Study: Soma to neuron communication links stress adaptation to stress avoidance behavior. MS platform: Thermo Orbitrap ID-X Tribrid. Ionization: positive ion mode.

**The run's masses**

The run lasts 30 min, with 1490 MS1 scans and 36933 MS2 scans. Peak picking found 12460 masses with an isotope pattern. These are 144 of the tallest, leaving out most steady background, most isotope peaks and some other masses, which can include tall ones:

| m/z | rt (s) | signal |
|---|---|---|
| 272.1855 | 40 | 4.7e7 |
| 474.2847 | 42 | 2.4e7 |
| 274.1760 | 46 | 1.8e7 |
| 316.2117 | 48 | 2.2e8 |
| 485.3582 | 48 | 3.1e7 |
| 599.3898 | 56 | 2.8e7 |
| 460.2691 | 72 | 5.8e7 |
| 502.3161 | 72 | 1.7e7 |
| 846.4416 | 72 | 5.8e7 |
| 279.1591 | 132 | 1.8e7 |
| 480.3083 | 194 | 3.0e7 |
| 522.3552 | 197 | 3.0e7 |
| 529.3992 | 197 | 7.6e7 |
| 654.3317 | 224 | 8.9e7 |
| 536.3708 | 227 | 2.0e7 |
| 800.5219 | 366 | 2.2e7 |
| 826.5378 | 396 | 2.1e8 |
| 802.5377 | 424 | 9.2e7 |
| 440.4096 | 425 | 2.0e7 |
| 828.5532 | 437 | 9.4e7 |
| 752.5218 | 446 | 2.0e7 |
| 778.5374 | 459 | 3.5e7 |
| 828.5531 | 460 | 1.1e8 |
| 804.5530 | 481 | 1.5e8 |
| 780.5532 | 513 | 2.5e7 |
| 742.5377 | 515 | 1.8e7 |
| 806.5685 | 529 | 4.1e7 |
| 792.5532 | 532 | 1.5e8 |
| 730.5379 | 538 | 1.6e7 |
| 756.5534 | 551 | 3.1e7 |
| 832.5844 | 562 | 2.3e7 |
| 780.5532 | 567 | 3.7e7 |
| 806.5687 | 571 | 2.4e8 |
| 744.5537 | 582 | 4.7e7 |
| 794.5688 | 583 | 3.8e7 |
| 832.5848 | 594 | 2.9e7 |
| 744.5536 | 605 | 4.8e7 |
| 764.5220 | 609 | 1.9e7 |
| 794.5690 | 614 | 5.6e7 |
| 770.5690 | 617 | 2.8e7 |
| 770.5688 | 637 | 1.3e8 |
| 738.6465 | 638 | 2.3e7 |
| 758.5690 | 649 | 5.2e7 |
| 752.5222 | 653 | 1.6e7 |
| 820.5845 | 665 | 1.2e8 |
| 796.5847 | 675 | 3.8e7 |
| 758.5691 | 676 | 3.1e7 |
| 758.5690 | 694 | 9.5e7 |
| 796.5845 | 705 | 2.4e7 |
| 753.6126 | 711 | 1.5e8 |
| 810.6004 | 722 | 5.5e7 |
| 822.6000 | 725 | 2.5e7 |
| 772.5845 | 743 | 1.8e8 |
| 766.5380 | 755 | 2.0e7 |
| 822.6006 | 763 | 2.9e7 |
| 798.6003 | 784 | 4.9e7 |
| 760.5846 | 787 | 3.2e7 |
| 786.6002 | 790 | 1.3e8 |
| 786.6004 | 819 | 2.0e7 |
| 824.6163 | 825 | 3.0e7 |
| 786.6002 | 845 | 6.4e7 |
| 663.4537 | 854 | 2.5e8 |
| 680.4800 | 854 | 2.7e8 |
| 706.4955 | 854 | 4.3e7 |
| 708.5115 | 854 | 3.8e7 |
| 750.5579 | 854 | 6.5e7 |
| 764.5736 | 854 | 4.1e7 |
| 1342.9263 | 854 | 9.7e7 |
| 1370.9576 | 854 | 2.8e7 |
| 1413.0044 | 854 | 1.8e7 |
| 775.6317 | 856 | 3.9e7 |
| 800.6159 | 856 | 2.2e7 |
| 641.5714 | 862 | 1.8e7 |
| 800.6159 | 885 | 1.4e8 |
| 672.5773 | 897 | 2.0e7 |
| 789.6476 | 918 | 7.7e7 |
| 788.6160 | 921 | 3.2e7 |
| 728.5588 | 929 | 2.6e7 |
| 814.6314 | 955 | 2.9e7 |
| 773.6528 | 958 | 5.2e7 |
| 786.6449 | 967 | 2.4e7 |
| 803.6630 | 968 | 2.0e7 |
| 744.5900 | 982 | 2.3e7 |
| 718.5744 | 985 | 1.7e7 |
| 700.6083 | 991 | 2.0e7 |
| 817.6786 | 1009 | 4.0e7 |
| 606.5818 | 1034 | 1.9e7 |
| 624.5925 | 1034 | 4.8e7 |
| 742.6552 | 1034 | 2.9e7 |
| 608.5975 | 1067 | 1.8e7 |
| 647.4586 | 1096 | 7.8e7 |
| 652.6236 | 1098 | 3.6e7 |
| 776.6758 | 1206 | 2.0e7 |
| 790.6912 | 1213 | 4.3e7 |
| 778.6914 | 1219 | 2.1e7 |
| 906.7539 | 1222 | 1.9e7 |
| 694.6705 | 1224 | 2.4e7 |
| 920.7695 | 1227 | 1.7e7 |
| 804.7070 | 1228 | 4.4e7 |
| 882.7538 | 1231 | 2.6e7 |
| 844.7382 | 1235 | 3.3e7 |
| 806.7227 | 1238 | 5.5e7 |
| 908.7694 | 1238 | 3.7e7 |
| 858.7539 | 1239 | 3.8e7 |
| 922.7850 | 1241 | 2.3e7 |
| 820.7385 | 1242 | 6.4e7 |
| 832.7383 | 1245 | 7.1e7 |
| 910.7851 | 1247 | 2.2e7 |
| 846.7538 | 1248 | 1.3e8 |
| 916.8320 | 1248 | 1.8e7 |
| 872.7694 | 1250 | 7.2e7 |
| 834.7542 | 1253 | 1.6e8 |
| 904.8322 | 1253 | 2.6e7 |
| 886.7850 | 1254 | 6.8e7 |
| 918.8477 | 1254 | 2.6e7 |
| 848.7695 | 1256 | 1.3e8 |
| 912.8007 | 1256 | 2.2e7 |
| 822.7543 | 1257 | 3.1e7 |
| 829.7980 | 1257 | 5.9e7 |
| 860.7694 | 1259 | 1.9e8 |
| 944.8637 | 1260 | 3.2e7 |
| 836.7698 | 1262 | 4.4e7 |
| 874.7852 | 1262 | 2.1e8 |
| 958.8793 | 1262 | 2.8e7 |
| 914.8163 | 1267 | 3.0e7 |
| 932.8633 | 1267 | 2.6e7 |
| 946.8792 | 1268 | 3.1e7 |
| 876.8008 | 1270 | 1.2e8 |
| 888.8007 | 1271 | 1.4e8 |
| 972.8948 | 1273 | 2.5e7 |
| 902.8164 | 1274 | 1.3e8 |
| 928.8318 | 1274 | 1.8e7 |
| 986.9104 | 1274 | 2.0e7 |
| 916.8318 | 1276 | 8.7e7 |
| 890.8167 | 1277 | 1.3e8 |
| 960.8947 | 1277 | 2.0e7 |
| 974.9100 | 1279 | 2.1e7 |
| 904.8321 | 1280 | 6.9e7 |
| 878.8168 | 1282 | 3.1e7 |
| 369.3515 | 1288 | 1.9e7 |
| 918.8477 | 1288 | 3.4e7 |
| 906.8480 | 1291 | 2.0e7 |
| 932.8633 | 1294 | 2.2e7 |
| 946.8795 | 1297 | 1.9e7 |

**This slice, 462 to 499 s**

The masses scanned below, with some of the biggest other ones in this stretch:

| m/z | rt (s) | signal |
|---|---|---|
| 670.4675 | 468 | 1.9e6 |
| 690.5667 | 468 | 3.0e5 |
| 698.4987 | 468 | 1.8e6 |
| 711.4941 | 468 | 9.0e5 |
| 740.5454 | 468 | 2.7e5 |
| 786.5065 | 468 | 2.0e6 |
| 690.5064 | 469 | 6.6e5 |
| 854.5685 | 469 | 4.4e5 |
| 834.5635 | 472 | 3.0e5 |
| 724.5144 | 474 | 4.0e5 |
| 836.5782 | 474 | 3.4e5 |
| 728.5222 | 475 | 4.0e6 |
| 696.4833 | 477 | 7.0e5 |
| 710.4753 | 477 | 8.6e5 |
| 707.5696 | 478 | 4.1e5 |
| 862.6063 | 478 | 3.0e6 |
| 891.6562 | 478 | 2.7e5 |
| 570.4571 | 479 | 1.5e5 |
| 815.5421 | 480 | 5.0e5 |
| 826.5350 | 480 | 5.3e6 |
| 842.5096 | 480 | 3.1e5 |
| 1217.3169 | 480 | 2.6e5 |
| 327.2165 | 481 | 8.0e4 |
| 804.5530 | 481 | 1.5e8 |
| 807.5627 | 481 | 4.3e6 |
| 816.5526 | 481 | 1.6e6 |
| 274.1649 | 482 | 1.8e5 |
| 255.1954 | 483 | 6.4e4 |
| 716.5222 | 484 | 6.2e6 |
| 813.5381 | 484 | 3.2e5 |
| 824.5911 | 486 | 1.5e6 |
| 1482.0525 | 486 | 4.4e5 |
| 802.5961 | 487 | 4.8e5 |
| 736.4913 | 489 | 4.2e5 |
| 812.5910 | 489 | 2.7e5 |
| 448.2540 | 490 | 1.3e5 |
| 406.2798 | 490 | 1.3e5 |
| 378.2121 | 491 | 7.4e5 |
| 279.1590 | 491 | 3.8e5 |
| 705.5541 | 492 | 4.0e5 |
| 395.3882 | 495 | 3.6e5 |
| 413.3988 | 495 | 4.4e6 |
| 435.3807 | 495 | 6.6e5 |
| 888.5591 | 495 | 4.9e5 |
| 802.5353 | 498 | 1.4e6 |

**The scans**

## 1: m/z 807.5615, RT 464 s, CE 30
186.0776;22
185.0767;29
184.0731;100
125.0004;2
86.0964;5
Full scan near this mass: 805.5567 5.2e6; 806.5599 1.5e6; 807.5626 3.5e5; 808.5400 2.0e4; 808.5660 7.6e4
Best ion formula, uncertain: C45H80N2O8P+. Another ion of the same compound would help confirm this.
Peaks: m/z 184.0731 C5H15NO4P+ | m/z 86.0964 C5H12N+

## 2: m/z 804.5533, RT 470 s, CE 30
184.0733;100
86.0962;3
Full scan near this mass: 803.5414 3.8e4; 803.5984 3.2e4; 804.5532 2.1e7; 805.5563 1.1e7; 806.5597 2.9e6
[M+H]+ of PC 38:7, C46H78NO8P.
Peaks: m/z 184.0733 C5H15NO4P+

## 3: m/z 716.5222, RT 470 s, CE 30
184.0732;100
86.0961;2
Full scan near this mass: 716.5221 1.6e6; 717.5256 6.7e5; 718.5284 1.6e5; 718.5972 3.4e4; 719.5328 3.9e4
Ion C39H75NO8P+, likely [M+H]+ of C39H74NO8P; structure open. Class: Glycerophospholipids.
Peaks: m/z 184.0732 C5H15NO4P+

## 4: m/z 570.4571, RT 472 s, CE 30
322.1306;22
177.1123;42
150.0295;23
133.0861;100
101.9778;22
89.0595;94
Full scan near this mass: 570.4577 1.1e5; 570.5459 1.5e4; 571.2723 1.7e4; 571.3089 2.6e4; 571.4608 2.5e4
Ion C29H64NO9+, likely [M+NH4]+ of C29H60O9; structure open. Class: Organooxygen compounds.
Candidates for C29H60O9 [M+NH4]+, with the chance of each: CCCCCCCCCCCC(C)OCCOCCOCCOCCOCCOCCOCCOCCO (26%) | CCCCCCCCCCCCCOCCOCCOCCOCCOCCOCCOCCOCCO (14%) | CCCCCCCCCCC(CC)OCCOCCOCCOCCOCCOCCOCCOCCO (in silico) (4%) | CCCCCCC(CCCCCC)OCCOCCOCCOCCOCCOCCOCCOCCO (in silico) (3%) | none of these (53%)
Peaks: m/z 177.1123 C8H17O4+ | m/z 133.0861 C6H13O3+ | m/z 89.0595 C4H9O2+

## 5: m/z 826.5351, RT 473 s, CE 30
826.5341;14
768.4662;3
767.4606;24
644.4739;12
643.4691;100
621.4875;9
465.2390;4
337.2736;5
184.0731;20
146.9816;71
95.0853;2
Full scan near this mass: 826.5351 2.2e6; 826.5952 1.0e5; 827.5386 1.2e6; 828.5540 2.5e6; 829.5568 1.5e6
Appears at about the same time as scan 2, and together they fit one molecule, C46H78NO8P, as [M+H]+ there and [M+Na]+ here. That would make the ion C46H78NNaO8P+.
Peaks: m/z 826.5341 C46H78NNaO8P+ precursor | m/z 767.4606 C43H69NaO8P+ (loss of C3H9N) | m/z 621.4875 C41H65O4+ | m/z 337.2736 C21H37O3+ | m/z 146.9816 C2H5NaO4P+

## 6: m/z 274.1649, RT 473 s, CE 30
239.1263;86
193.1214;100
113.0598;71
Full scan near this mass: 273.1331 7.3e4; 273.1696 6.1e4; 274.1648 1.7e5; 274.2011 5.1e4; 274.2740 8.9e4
Composition C13H24NO5+; not identified further.
Peaks: m/z 193.1214 C12H17O2+ | m/z 113.0598 C6H9O2+ (loss of C7H15NO3)

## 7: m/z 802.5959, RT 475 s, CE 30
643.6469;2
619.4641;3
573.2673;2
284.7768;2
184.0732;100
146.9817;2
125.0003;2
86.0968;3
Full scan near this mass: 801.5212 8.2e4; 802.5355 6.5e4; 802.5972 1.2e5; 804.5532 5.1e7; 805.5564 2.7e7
[M+H]+ of PC 36:2;O, C44H84NO9P.
Peaks: m/z 184.0732 C5H15NO4P+

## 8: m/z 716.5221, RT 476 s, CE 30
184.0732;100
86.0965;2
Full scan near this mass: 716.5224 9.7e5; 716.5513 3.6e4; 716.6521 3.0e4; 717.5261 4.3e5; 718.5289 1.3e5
Ion C39H75NO8P+, likely [M+H]+ of C39H74NO8P; structure open. Class: Glycerophospholipids.
Peaks: m/z 184.0732 C5H15NO4P+

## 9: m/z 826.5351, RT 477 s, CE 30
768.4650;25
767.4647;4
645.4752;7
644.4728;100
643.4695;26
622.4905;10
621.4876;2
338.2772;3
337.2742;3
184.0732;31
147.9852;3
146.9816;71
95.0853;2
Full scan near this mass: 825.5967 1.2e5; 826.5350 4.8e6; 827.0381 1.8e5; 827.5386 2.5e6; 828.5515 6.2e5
Elutes with scan 2, and the two masses fit one molecule, C46H78NO8P, as [M+H]+ there and [M+Na]+ here. The ion is then C46H78NNaO8P+.
Peaks: m/z 146.9816 C2H5NaO4P+

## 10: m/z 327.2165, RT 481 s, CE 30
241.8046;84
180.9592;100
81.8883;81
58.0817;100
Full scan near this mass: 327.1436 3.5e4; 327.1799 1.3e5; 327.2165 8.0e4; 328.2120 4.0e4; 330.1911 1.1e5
Best ion formula, uncertain: C18H31O5+. Another ion of the same compound would help confirm this. Some main peaks are unassigned, so the spectrum may be mixed. The spectrum may be mixed.

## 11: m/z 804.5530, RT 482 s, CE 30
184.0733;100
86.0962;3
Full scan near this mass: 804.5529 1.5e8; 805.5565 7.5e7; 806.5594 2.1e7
[M+H]+ of PC 38:7, C46H78NO8P.
Peaks: m/z 184.0733 C5H15NO4P+

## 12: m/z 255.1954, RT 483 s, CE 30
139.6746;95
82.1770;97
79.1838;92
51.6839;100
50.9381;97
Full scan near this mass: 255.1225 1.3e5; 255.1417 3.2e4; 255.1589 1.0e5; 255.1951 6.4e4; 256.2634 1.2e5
Best ion formula, uncertain: C15H27O3+. This scan alone may not settle the call. Some main peaks are unassigned, so the spectrum may be mixed. The spectrum may be mixed.

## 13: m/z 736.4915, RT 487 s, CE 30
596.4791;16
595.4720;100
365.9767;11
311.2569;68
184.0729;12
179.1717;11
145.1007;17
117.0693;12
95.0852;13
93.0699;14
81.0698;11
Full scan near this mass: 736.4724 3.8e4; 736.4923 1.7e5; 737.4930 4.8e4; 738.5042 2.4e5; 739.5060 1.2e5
Composition C41H71NO8P+; not identified further. Class: Glycerophospholipids.
Peaks: m/z 596.4791 C35H67NO4P+ (loss of C6H4O4) | m/z 595.4720 C39H63O4+ (loss of C2H8NO4P) | m/z 311.2569 C19H35O3+ | m/z 184.0729 C5H15NO4P+ | m/z 145.1007 C11H13+ | m/z 117.0693 C9H9+ | m/z 95.0852 C7H11+ | m/z 93.0699 C7H9+ | m/z 81.0698 C6H9+

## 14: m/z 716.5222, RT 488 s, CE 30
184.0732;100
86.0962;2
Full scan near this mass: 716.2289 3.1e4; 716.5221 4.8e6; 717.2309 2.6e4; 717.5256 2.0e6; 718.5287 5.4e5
Ion C39H75NO8P+, likely [M+H]+ of C39H74NO8P; structure open. Class: Glycerophospholipids.
Peaks: m/z 184.0732 C5H15NO4P+

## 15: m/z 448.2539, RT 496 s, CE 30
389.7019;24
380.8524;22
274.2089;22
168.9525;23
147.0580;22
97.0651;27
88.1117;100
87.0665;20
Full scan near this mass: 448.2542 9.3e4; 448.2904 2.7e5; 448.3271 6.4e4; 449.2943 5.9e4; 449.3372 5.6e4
Fragments with one fitting formula: 97.0651 C6H9O+, 88.1117 C5H14N+. The spectrum may be mixed.

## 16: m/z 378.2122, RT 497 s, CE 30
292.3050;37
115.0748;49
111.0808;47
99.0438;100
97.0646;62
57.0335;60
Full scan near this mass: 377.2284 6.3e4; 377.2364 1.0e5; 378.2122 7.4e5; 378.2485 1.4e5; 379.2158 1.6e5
Ion C17H32NO8+, likely [M+NH4]+ of C17H28O8; structure open.
Candidates for C17H28O8 [M+NH4]+, with the chance of each: C(OCC(COCC1CO1)(COCC1CO1)COCC1CO1)C1CO1 (28%) | CCC(=O)OCC(COC(=O)CC)(COC(=O)CC)COC(=O)CC (5%) | none of these (67%)
Peaks: m/z 115.0748 C6H11O2+ | m/z 111.0808 C7H11O+ | m/z 99.0438 C5H7O2+ | m/z 97.0646 C6H9O+ | m/z 57.0335 C3H5O+

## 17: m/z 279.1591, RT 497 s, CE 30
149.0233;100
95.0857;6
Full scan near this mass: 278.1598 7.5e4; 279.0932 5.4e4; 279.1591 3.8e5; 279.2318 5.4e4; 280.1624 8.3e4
Ion C16H23O4+, likely [M+H]+ of C16H22O4; structure open. Class: Benzene and substituted derivatives. This scan alone may not settle the call.
Peaks: m/z 149.0233 C8H5O3+ (loss of C8H18O) | m/z 95.0857 C7H11+ (loss of C9H12O4)

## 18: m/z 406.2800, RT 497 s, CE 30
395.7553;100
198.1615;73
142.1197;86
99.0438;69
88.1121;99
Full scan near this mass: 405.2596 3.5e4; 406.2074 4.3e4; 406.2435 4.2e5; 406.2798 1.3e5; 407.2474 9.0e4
Best ion formula, uncertain: C20H40NO7+. This scan alone may not settle the call. The spectrum may be mixed.
Peaks: m/z 99.0438 C5H7O2+ | m/z 88.1121 C5H14N+

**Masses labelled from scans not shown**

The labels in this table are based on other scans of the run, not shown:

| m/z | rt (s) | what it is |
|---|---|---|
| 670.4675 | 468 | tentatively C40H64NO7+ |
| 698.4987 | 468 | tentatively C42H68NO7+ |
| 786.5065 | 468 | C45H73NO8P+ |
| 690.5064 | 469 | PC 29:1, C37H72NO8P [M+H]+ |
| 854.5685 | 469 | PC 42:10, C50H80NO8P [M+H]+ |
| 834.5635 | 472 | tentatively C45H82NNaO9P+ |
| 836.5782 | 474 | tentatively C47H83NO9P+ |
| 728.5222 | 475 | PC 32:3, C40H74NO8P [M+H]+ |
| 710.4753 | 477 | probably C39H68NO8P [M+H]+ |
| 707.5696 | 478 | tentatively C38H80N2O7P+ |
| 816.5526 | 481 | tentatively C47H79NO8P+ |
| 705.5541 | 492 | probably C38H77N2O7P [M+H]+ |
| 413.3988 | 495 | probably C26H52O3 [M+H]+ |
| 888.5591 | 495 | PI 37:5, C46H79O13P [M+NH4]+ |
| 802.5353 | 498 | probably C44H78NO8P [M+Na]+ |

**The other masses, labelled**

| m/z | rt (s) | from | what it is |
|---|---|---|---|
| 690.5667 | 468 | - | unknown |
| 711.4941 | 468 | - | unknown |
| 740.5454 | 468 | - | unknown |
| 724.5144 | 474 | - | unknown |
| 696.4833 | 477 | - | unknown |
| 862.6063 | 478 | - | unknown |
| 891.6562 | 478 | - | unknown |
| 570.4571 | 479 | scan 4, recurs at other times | probably C29H60O9 [M+NH4]+ (perhaps background, or a peak's tail) |
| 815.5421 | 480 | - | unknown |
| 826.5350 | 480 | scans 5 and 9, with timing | probably [M+Na]+ of the molecule that gives 804.5530 (PC 38:7) |
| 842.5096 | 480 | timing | probably [M+K]+ of the molecule that gives 804.5530 (PC 38:7) |
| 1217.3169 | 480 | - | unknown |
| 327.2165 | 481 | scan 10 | tentatively C18H31O5+ (the spectrum may be mixed) |
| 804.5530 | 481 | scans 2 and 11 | PC 38:7, C46H78NO8P [M+H]+ |
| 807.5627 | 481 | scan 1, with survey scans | probably an isotope peak of 804.5530, and not the ion that its scan alone suggests |
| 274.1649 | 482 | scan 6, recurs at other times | C13H24NO5+ (perhaps background, or a peak's tail) |
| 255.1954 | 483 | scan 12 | tentatively C15H27O3+ (the spectrum may be mixed) |
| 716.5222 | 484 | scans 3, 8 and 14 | probably C39H74NO8P [M+H]+ |
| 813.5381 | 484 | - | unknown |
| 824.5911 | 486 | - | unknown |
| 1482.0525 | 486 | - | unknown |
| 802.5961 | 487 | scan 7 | PC 36:2;O, C44H84NO9P [M+H]+ |
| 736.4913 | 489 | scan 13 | C41H71NO8P+ |
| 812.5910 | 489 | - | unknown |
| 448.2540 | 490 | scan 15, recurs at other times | unknown (perhaps background, or a peak's tail) |
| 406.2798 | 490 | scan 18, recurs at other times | tentatively C20H40NO7+ (the spectrum may be mixed) (perhaps background, or a peak's tail) |
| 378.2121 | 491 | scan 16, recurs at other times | probably C17H28O8 [M+NH4]+ (perhaps background, or a peak's tail) |
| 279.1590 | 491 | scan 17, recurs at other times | probably C16H22O4 [M+H]+ (perhaps background, or a peak's tail) |
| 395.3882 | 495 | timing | probably [M+H-H2O]+ of the molecule that gives 413.3988 (C26H52O3) |
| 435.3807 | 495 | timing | probably [M+Na]+ of the molecule that gives 413.3988 (C26H52O3) |

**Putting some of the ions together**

- At 481 s, 3 masses probably come from one molecule, PC 38:7 (C46H78NO8P): 804.5530 [M+H]+, 826.5350 [M+Na]+ and 842.5096 [M+K]+.
- At 495 s, 3 masses probably come from one molecule, C26H52O3: 413.3988 [M+H]+, 435.3807 [M+Na]+ and 395.3882 [M+H-H2O]+.